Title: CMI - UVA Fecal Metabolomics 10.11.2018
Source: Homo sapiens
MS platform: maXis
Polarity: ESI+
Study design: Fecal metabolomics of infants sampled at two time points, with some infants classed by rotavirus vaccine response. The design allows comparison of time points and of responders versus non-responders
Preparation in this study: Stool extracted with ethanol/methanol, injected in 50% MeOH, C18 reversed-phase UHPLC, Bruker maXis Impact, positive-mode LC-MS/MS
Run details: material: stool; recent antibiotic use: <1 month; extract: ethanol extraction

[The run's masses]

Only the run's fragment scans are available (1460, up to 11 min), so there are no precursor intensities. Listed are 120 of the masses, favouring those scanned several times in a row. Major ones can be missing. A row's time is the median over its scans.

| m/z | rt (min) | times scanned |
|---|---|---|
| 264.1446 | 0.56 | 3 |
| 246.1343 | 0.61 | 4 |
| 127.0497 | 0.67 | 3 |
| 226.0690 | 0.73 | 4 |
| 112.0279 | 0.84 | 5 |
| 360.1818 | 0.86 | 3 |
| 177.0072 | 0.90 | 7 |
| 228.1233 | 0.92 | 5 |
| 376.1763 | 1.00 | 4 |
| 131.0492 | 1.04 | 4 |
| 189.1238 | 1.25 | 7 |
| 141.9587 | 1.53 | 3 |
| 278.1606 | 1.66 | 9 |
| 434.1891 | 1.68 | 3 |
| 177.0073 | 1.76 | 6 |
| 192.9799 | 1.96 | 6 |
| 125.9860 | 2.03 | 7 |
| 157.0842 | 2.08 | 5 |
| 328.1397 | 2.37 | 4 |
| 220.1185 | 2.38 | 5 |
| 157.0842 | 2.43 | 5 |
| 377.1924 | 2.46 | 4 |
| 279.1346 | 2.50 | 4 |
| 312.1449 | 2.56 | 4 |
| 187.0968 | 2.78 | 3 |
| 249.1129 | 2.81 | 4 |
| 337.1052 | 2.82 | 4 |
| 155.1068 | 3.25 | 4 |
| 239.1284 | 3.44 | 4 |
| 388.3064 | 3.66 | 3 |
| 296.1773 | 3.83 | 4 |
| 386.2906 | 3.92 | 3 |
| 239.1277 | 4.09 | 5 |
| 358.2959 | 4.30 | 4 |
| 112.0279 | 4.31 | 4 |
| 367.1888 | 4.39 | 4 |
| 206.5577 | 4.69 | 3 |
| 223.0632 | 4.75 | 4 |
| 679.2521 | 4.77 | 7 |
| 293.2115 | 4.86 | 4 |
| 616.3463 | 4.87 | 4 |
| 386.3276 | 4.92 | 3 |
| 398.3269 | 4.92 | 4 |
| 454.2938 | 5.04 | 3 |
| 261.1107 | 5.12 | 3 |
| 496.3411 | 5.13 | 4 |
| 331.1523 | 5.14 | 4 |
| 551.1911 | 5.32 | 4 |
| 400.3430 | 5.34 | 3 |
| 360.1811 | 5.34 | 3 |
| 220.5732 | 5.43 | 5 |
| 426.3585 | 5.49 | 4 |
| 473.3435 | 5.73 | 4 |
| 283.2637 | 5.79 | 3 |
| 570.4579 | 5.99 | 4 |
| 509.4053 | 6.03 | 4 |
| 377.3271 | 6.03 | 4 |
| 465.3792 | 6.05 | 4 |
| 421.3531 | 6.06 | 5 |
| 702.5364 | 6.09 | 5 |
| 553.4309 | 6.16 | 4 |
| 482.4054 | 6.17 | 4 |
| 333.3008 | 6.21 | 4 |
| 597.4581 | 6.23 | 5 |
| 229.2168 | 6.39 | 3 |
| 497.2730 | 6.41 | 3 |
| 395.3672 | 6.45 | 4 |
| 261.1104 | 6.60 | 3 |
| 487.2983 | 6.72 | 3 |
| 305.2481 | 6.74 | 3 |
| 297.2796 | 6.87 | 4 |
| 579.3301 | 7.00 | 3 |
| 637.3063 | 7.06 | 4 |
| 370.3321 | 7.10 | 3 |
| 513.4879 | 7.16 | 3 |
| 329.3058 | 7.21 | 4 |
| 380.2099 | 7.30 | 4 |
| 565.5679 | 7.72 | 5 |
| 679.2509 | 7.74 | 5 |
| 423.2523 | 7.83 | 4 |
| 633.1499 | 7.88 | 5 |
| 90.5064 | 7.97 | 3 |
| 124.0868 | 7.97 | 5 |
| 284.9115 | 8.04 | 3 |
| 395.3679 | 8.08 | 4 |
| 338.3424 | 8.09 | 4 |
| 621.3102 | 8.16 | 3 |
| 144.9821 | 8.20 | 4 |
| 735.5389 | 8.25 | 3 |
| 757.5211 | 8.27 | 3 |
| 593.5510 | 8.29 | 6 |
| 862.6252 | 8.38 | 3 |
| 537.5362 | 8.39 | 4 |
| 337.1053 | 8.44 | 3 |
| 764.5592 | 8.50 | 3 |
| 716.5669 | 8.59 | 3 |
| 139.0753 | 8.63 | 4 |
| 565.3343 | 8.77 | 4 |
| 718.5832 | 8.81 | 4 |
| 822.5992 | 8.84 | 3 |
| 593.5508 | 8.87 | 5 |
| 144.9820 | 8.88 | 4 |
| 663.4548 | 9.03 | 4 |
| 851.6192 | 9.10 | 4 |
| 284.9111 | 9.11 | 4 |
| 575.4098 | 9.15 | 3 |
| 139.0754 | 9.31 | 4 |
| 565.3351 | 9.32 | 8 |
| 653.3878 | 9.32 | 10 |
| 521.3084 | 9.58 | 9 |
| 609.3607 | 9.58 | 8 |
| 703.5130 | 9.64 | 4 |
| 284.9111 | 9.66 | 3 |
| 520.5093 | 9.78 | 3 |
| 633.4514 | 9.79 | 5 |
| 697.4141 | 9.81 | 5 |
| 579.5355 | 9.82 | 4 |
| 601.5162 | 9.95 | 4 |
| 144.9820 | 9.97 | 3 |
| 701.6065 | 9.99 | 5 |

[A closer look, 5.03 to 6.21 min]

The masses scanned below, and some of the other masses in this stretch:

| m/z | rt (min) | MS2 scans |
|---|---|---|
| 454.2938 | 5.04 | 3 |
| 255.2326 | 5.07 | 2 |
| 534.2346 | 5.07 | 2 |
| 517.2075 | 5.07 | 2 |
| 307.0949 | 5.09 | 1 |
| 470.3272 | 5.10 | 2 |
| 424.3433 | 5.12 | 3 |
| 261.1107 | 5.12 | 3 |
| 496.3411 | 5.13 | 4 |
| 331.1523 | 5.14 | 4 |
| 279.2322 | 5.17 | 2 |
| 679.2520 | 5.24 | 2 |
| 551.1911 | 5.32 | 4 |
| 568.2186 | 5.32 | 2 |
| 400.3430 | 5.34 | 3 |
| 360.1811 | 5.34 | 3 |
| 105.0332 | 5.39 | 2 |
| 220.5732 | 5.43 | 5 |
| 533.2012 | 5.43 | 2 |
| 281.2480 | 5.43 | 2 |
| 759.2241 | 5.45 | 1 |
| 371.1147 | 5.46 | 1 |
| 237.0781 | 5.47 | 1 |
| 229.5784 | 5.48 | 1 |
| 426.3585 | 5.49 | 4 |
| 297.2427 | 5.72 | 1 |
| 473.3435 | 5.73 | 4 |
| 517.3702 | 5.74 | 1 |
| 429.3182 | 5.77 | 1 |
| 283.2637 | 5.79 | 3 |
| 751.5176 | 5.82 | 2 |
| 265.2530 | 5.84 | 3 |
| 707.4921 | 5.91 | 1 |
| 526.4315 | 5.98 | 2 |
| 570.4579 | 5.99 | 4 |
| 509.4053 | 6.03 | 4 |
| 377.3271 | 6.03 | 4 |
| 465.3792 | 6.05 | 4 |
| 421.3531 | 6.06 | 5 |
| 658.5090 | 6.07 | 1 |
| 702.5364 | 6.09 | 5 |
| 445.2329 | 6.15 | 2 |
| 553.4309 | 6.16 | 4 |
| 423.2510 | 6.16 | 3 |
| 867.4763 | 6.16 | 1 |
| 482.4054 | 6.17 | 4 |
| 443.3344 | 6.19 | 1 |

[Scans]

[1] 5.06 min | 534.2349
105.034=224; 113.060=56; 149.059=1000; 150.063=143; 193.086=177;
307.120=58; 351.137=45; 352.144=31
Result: C27H36NO10+; most likely C27H32O10 as [M+NH4]+. No structure assigned. Confidence 0.94.
Structure candidates for C27H32O10 [M+NH4]+, most likely first:
- O=C(CCCC(=O)OCCOCCOC(=O)c1ccccc1)OCCOCCOC(=O)c1ccccc1 (in silico) (0.20)
- something else (0.80)
Fragment ions:
- 193.086: C11H13O3+
- 149.059: C9H9O2+
- 113.060: C6H9O2+
- 105.034: C7H5O+

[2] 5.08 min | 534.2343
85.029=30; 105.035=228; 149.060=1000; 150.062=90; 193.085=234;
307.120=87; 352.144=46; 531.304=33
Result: C27H36NO10+; most likely C27H32O10 as [M+NH4]+. No structure assigned. Confidence 0.92.
Structure candidates for C27H32O10 [M+NH4]+, most likely first:
- O=C(CCCC(=O)OCCOCCOC(=O)c1ccccc1)OCCOCCOC(=O)c1ccccc1 (in silico) (0.20)
- something else (0.80)
Fragment ions:
- 193.085: C11H13O3+
- 149.060: C9H9O2+

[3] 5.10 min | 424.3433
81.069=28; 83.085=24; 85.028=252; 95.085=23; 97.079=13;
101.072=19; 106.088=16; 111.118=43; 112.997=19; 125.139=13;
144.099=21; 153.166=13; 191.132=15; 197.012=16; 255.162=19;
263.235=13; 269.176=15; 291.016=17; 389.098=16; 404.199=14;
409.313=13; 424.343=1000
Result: Composition C25H46NO4+; not identified further. Confidence 0.97.
Fragment ions:
- 424.343: C25H46NO4+ (precursor)
- 95.085: C7H11+
- 85.028: C4H5O2+
- 83.085: C6H11+

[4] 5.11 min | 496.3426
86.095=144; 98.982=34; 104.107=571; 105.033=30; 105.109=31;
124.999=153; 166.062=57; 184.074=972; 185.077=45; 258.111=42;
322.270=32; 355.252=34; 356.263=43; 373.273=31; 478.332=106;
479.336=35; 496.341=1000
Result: Fragments are those of a lysophosphatidylcholine. Mass fits LPC 16:0, C24H50NO7P, as [M+H]+.
Fragment ions:
- 496.341: C24H51NO7P+ (precursor)
- 184.074: C5H15NO4P+
- 166.062: C5H13NO3P+
- 124.999: C2H6O4P+
- 104.107: C5H14NO+

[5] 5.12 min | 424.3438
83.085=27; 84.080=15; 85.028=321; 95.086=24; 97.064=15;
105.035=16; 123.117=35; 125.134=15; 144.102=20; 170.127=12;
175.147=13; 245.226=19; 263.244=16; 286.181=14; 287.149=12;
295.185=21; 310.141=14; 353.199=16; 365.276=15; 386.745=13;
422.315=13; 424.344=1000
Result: Composition C25H46NO4+; not identified further. Confidence 0.91.
Fragment ions:
- 424.344: C25H46NO4+ (precursor)
- 245.226: C18H29+
- 144.102: C7H14NO2+
- 123.117: C9H15+
- 95.086: C7H11+
- 85.028: C4H5O2+
- 84.080: C5H10N+
- 83.085: C6H11+

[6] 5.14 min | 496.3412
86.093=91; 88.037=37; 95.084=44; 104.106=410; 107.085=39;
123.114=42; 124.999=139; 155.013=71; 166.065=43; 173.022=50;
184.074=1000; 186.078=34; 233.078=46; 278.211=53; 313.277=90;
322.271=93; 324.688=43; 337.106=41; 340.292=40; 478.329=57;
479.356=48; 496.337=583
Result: LPC 16:0, C24H50NO7P, [M+H]+; lysophosphatidylcholine by its class-specific fragments.
Fragment ions:
- 496.337: C24H51NO7P+ (precursor)
- 478.329: C24H49NO6P+ (loss of H2O)
- 233.078: C6H18O7P+
- 184.074: C5H15NO4P+
- 166.065: C12H8N+
- 104.106: C5H14NO+

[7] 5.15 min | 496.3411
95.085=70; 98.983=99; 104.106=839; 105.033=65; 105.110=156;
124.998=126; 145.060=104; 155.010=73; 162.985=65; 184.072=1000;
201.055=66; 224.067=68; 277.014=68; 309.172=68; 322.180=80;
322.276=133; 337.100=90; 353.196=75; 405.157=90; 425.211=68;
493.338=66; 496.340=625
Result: Fragments are those of a lysophosphatidylcholine. Mass fits LPC 16:0, C24H50NO7P, as [M+H]+. The spectrum gives chain length, not branching or attachment site.
Fragment ions:
- 496.340: C24H51NO7P+ (precursor)
- 184.072: C5H15NO4P+
- 155.010: C3H8O5P+
- 105.033: C7H5O+
- 104.106: C5H14NO+
- 98.983: H4O4P+
- 95.085: C7H11+

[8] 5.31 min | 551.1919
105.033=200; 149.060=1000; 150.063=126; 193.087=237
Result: Composition C30H31O10+; not identified further. Confidence 0.99.
Fragment ions:
- 193.087: C11H13O3+
- 149.060: C9H9O2+
- 105.033: C7H5O+

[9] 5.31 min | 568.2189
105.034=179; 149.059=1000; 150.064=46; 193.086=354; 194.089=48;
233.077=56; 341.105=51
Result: C30H34NO10+; most likely C30H30O10 as [M+NH4]+. No structure assigned. Confidence 0.95.
Structure candidates for C30H30O10 [M+NH4]+, most likely first:
- O=C(OCCOCCOC(=O)c1ccccc1C(=O)OCCOCCOC(=O)c1ccccc1)c1ccccc1 (in silico) (0.19)
- something else (0.81)
Fragment ions:
- 193.086: C11H13O3+
- 149.059: C9H9O2+
- 105.034: C7H5O+

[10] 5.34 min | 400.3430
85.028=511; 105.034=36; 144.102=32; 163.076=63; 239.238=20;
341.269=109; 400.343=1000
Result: acylcarnitine; CAR 16:0; C23H45NO4; [M+H]+.
Fragment ions:
- 400.343: C23H46NO4+ (precursor)
- 341.269: C20H37O4+ (loss of C3H9N)
- 163.076: C10H11O2+
- 144.102: C7H14NO2+
- 105.034: C7H5O+
- 85.028: C4H5O2+

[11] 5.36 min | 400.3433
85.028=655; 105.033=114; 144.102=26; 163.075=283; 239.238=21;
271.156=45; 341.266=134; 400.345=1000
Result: CAR 16:0, C23H45NO4, [M+H]+; acylcarnitine by its class-specific fragments. The spectrum gives chain length, not branching or attachment site.
Fragment ions:
- 400.345: C23H46NO4+ (precursor)
- 163.075: C10H11O2+
- 105.033: C7H5O+
- 85.028: C4H5O2+

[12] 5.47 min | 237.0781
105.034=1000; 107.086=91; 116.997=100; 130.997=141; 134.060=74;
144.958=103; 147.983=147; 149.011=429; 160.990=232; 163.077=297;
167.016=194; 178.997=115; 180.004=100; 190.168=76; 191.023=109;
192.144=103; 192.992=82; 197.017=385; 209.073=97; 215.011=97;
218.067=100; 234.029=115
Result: Mass differences fit C2H2O3 to 163.077. Low-mass fragments fit 107.086 C8H11+.

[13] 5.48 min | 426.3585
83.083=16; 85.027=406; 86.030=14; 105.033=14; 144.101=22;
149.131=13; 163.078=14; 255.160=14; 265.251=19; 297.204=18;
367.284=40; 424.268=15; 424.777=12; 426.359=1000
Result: [M+H]+ of CAR 18:1, C25H47NO4 (rule-based lipid annotation). The chain is known only by its carbons and double bonds.
Fragment ions:
- 426.359: C25H48NO4+ (precursor)
- 367.284: C22H39O4+ (loss of C3H9N)
- 144.101: C7H14NO2+
- 85.027: C4H5O2+

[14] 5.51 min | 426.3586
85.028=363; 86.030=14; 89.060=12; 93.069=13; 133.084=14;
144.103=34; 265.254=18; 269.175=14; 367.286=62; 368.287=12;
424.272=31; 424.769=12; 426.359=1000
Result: Lipid: CAR 18:1 (C25H47NO4, [M+H]+). The chain is known only by its carbons and double bonds.
Fragment ions:
- 426.359: C25H48NO4+ (precursor)
- 85.028: C4H5O2+

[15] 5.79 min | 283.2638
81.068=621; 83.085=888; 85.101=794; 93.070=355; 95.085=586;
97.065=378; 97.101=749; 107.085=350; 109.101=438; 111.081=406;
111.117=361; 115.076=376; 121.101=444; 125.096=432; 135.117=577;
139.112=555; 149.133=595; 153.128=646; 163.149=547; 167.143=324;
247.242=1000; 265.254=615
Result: Composition C18H35O2+; not identified further. Confidence 1.00.
Fragment ions:
- 247.242: C18H31+ (loss of 2 H2O)
- 167.143: C11H19O+
- 153.128: C10H17O+
- 149.133: C11H17+
- 139.112: C9H15O+
- 135.117: C10H15+
- 125.096: C8H13O+
- 121.101: C9H13+
- 115.076: C6H11O2+
- 111.117: C8H15+
- 111.081: C7H11O+
- 109.101: C8H13+
- 107.085: C8H11+
- 97.101: C7H13+
- 97.065: C6H9O+
- 95.085: C7H11+
- 93.070: C7H9+
- 85.101: C6H13+
- 83.085: C6H11+

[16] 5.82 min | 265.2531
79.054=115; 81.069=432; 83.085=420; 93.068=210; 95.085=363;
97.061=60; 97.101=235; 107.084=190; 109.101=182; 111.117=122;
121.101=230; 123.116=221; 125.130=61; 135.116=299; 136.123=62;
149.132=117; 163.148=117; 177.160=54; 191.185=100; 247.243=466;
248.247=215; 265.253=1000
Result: Composition C18H33O+; not identified further. Confidence 1.00.
Fragment ions:
- 265.253: C18H33O+ (precursor)
- 247.243: C18H31+ (loss of H2O)
- 163.148: C12H19+
- 149.132: C11H17+
- 123.116: C9H15+
- 121.101: C9H13+
- 111.117: C8H15+
- 109.101: C8H13+
- 97.101: C7H13+
- 95.085: C7H11+
- 83.085: C6H11+
- 81.069: C6H9+
- 79.054: C6H7+

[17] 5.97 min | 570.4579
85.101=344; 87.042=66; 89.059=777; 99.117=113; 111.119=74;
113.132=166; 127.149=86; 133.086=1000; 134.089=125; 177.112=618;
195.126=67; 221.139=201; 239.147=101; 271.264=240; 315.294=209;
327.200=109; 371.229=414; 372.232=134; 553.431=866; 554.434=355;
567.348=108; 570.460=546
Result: C29H64NO9+; most likely C29H60O9 as [M+NH4]+. No structure assigned. Confidence 0.94. Class: Organooxygen compounds.
Structure candidates for C29H60O9 [M+NH4]+, most likely first:
- CCCCCCCCCCCCCOCCOCCOCCOCCOCCOCCOCCOCCO (0.33)
- CC(C)CCCCCCCCCCOCCOCCOCCOCCOCCOCCOCCOCCO (0.07)
- something else (0.60)
Fragment ions:
- 570.460: C29H64NO9+ (precursor)
- 553.431: C29H61O9+ (loss of NH3)
- 221.139: C10H21O5+
- 177.112: C8H17O4+
- 133.086: C6H13O3+
- 113.132: C8H17+
- 99.117: C7H15+
- 89.059: C4H9O2+
- 85.101: C6H13+

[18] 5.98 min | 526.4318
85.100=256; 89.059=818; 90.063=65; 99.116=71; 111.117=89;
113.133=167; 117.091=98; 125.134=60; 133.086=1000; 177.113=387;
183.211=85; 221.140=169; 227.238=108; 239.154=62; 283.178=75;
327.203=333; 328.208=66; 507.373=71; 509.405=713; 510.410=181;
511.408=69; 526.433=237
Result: C27H60NO8+; most likely C27H56O8 as [M+NH4]+. No structure assigned. Confidence 0.95.
Structure candidates for C27H56O8 [M+NH4]+, most likely first:
- CCCCCCCCCCCCCOCCOCCOCCOCCOCCOCCOCCO (0.23)
- CC(C)CCCCCCCCCCOCCOCCOCCOCCOCCOCCOCCO (0.15)
- something else (0.62)
Fragment ions:
- 526.433: C27H60NO8+ (precursor)
- 509.405: C27H57O8+ (loss of NH3)
- 227.238: C15H31O+
- 183.211: C13H27+
- 117.091: C6H13O2+
- 113.133: C8H17+
- 111.117: C8H15+
- 99.116: C7H15+
- 85.100: C6H13+

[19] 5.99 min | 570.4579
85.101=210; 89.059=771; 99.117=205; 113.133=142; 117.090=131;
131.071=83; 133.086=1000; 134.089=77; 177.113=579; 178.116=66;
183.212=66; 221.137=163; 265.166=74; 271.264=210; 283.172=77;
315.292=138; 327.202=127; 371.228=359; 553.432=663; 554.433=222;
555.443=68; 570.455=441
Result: C29H64NO9+; most likely C29H60O9 as [M+NH4]+. No structure assigned. Confidence 0.94.
Structure candidates for C29H60O9 [M+NH4]+, most likely first:
- CCCCCCCCCCCCCOCCOCCOCCOCCOCCOCCOCCOCCO (0.33)
- CC(C)CCCCCCCCCCOCCOCCOCCOCCOCCOCCOCCOCCO (0.07)
- something else (0.60)
Fragment ions:
- 570.455: C29H64NO9+ (precursor)
- 553.432: C29H61O9+ (loss of NH3)
- 371.228: C16H35O9+
- 327.202: C14H31O8+
- 221.137: C10H21O5+
- 177.113: C8H17O4+
- 133.086: C6H13O3+
- 131.071: C6H11O3+
- 117.090: C6H13O2+
- 99.117: C7H15+
- 89.059: C4H9O2+
- 85.101: C6H13+

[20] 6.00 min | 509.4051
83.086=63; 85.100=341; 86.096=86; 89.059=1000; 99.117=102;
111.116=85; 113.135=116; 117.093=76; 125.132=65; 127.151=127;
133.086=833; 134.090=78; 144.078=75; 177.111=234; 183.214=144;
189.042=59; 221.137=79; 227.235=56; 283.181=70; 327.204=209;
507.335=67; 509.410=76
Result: Appears at about the same time as scan 18, and together they fit one molecule, C27H56O8, as [M+NH4]+ there and [M+H]+ here. That would make the ion C27H57O8+.
Structure candidates for C27H56O8 [M+H]+, most likely first:
- CCCCCCCCCCCCCOCCOCCOCCOCCOCCOCCOCCO (0.13)
- CC(C)CCCCCCCCCCOCCOCCOCCOCCOCCOCCOCCO (0.09)
- something else (0.78)
Fragment ions:
- 509.410: C27H57O8+ (precursor)
- 125.132: C9H17+
- 111.116: C8H15+
- 99.117: C7H15+
- 85.100: C6H13+
- 83.086: C6H11+

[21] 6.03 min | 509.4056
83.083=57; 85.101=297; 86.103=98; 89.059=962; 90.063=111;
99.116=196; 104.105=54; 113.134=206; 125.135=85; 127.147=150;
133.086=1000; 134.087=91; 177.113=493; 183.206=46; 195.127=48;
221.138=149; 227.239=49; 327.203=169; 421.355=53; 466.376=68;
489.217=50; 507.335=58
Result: Comes out with scan 18, and together they fit one molecule, C27H56O8, as [M+NH4]+ there and [M+H]+ here. So this ion is probably C27H57O8+.
Structure candidates for C27H56O8 [M+H]+, most likely first:
- CCCCCCCCCCCCCOCCOCCOCCOCCOCCOCCOCCO (0.13)
- CC(C)CCCCCCCCCCOCCOCCOCCOCCOCCOCCOCCO (0.09)
- something else (0.78)
Fragment ions:
- 99.116: C7H15+
- 85.101: C6H13+

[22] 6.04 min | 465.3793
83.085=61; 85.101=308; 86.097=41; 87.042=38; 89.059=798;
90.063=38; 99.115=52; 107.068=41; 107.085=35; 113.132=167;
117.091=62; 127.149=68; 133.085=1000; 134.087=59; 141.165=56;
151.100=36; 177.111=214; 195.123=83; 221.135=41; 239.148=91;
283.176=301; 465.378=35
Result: C25H53O7+; most likely C25H52O7 as [M+H]+. No structure assigned. Confidence 0.96. Class: Organooxygen compounds.
Fragment ions:
- 465.378: C25H53O7+ (precursor)
- 283.176: C12H27O7+
- 239.148: C10H23O6+
- 195.123: C8H19O5+
- 127.149: C9H19+
- 117.091: C6H13O2+
- 113.132: C8H17+
- 85.101: C6H13+
- 83.085: C6H11+

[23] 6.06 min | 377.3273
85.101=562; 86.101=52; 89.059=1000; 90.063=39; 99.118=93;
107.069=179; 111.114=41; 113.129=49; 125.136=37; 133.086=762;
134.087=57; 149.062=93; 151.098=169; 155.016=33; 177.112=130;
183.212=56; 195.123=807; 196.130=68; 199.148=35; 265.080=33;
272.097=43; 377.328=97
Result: C21H45O5+; most likely C21H44O5 as [M+H]+. No structure assigned. Confidence 0.98.
Structure candidates for C21H44O5 [M+H]+, most likely first:
- 2-[2-[2-(2-tridecoxyethoxy)ethoxy]ethoxy]ethanol, CCCCCCCCCCCCCOCCOCCOCCOCCO (0.43)
- 2-[2-[2-[2-(11-methyldodecoxy)ethoxy]ethoxy]ethoxy]ethanol, CC(C)CCCCCCCCCCOCCOCCOCCOCCO (0.05)
- something else (0.52)
Fragment ions:
- 377.328: C21H45O5+ (precursor)
- 195.123: C8H19O5+
- 107.069: C4H11O3+
- 99.118: C7H15+
- 85.101: C6H13+

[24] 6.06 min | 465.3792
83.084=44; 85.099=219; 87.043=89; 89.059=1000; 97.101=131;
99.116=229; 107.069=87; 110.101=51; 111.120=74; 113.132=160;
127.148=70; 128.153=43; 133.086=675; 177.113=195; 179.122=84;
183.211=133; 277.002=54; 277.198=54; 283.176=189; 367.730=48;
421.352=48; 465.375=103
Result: C25H53O7+; most likely C25H52O7 as [M+H]+. No structure assigned. Confidence 0.94.
Fragment ions:
- 465.375: C25H53O7+ (precursor)
- 421.352: C23H49O6+ (loss of C2H4O)
- 183.211: C13H27+
- 127.148: C9H19+
- 113.132: C8H17+
- 99.116: C7H15+
- 97.101: C7H13+

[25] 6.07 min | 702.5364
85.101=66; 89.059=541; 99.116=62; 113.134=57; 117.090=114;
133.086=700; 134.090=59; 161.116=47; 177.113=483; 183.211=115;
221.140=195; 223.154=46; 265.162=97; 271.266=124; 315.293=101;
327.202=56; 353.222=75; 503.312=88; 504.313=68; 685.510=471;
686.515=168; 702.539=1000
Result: Composition C35H76NO12+; not identified further. Confidence 0.98.
Fragment ions:
- 702.539: C35H76NO12+ (precursor)
- 685.510: C35H73O12+ (loss of NH3)
- 315.293: C22H37N+•
- 223.154: C10H23O5+
- 221.140: C13H19NO2+•
- 183.211: C13H27+
- 177.113: C8H17O4+
- 161.116: C8H17O3+
- 133.086: C6H13O3+
- 117.090: C6H13O2+
- 99.116: C7H15+
- 89.059: C4H9O2+
- 85.101: C6H13+

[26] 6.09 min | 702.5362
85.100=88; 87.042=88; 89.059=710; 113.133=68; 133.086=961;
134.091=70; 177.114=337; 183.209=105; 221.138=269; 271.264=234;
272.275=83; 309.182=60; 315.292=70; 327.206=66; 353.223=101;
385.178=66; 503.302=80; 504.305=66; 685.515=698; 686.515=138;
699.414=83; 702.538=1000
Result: Composition C35H76NO12+; not identified further. Confidence 0.98. Class: Organooxygen compounds.
Fragment ions:
- 702.538: C35H76NO12+ (precursor)
- 221.138: C10H21O5+
- 177.114: C11H15NO+•
- 133.086: C6H13O3+
- 113.133: C8H17+
- 89.059: C4H9O2+
- 85.100: C6H13+

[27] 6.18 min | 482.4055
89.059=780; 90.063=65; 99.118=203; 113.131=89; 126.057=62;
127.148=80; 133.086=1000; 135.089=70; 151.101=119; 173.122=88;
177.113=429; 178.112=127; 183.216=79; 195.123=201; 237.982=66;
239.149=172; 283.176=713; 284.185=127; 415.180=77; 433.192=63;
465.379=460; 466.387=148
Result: C25H56NO7+; most likely C25H52O7 as [M+NH4]+. No structure assigned. Confidence 0.94. Class: Organooxygen compounds.
Fragment ions:
- 465.379: C25H53O7+ (loss of NH3)
- 283.176: C12H27O7+
- 239.149: C10H23O6+
- 195.123: C8H19O5+
- 127.148: C9H19+

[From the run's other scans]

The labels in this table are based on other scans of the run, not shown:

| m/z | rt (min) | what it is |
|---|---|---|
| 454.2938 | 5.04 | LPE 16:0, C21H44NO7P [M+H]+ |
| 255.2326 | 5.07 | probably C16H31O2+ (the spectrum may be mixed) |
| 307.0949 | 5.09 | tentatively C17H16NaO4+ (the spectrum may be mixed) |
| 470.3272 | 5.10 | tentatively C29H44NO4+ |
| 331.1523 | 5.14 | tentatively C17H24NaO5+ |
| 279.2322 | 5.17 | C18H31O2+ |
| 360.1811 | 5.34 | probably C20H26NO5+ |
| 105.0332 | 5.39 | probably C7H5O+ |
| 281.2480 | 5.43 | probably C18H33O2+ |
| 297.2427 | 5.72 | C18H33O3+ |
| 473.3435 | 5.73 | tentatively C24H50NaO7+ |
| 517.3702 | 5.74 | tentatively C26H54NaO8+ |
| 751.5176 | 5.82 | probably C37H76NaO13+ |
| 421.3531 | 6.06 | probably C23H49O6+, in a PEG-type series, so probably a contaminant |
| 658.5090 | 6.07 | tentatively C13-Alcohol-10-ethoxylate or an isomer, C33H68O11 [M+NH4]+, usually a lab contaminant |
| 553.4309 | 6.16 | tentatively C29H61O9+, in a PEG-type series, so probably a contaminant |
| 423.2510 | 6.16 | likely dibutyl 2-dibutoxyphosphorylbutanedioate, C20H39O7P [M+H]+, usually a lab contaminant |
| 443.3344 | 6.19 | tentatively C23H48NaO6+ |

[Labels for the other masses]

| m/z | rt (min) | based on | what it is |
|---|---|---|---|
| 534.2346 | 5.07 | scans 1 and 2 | probably C27H32O10 [M+NH4]+ |
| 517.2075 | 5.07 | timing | probably [M+H]+ of the molecule that gives 534.2346 (C27H32O10) |
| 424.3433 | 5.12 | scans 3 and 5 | C25H46NO4+ |
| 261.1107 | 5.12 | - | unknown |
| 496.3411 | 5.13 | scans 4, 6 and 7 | LPC 16:0, C24H50NO7P [M+H]+ |
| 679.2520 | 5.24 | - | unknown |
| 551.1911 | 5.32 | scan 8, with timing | probably [M+H]+ of the molecule that gives 568.2186 (C30H30O10) |
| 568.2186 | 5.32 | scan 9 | probably C30H30O10 [M+NH4]+ |
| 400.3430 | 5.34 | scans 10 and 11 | CAR 16:0, C23H45NO4 [M+H]+ |
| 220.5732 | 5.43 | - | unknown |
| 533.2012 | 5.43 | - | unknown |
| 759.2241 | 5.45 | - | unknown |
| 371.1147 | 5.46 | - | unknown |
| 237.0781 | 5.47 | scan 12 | unknown |
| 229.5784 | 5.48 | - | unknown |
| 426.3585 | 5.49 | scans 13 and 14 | CAR 18:1, C25H47NO4 [M+H]+ |
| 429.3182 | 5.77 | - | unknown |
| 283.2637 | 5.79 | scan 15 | C18H35O2+ |
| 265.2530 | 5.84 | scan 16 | C18H33O+ |
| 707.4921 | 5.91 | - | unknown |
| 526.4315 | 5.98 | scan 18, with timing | probably [M+NH4]+ of the molecule that gives 509.4053 (C27H56O8), in a PEG-type series, so probably a contaminant |
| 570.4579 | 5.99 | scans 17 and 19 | probably C29H60O9 [M+NH4]+ |
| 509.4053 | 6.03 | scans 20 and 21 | probably C27H56O8 [M+H]+, in a PEG-type series, so probably a contaminant |
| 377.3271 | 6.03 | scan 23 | probably C21H44O5 [M+H]+, in a PEG-type series, so probably a contaminant |
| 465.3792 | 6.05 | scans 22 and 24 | probably C25H52O7 [M+H]+, in a PEG-type series, so probably a contaminant |
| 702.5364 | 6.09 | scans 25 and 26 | C35H76NO12+ |
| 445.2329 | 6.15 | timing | probably [M+Na]+ of the molecule that gives 423.2510 (likely dibutyl 2-dibutoxyphosphorylbutanedioate), usually a lab contaminant |
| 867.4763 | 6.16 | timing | probably [2M+Na]+ of the molecule that gives 423.2510 (likely dibutyl 2-dibutoxyphosphorylbutanedioate), usually a lab contaminant |
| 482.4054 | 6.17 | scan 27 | probably C25H52O7 [M+NH4]+ |

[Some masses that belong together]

- At 5.07 min, 2 masses probably come from one molecule, C27H32O10: 534.2346 [M+NH4]+ and 517.2075 [M+H]+.
- At 5.32 min, 2 masses probably come from one molecule, C30H30O10: 568.2186 [M+NH4]+ and 551.1911 [M+H]+.
- At 6.03 min, 2 masses probably come from one molecule, C27H56O8, in a PEG-type series, so probably a contaminant: 509.4053 [M+H]+ and 526.4315 [M+NH4]+.
- At 6.16 min, 3 masses probably come from one molecule, likely dibutyl 2-dibutoxyphosphorylbutanedioate (C20H39O7P), usually a lab contaminant: 423.2510 [M+H]+, 445.2329 [M+Na]+ and 867.4763 [2M+Na]+.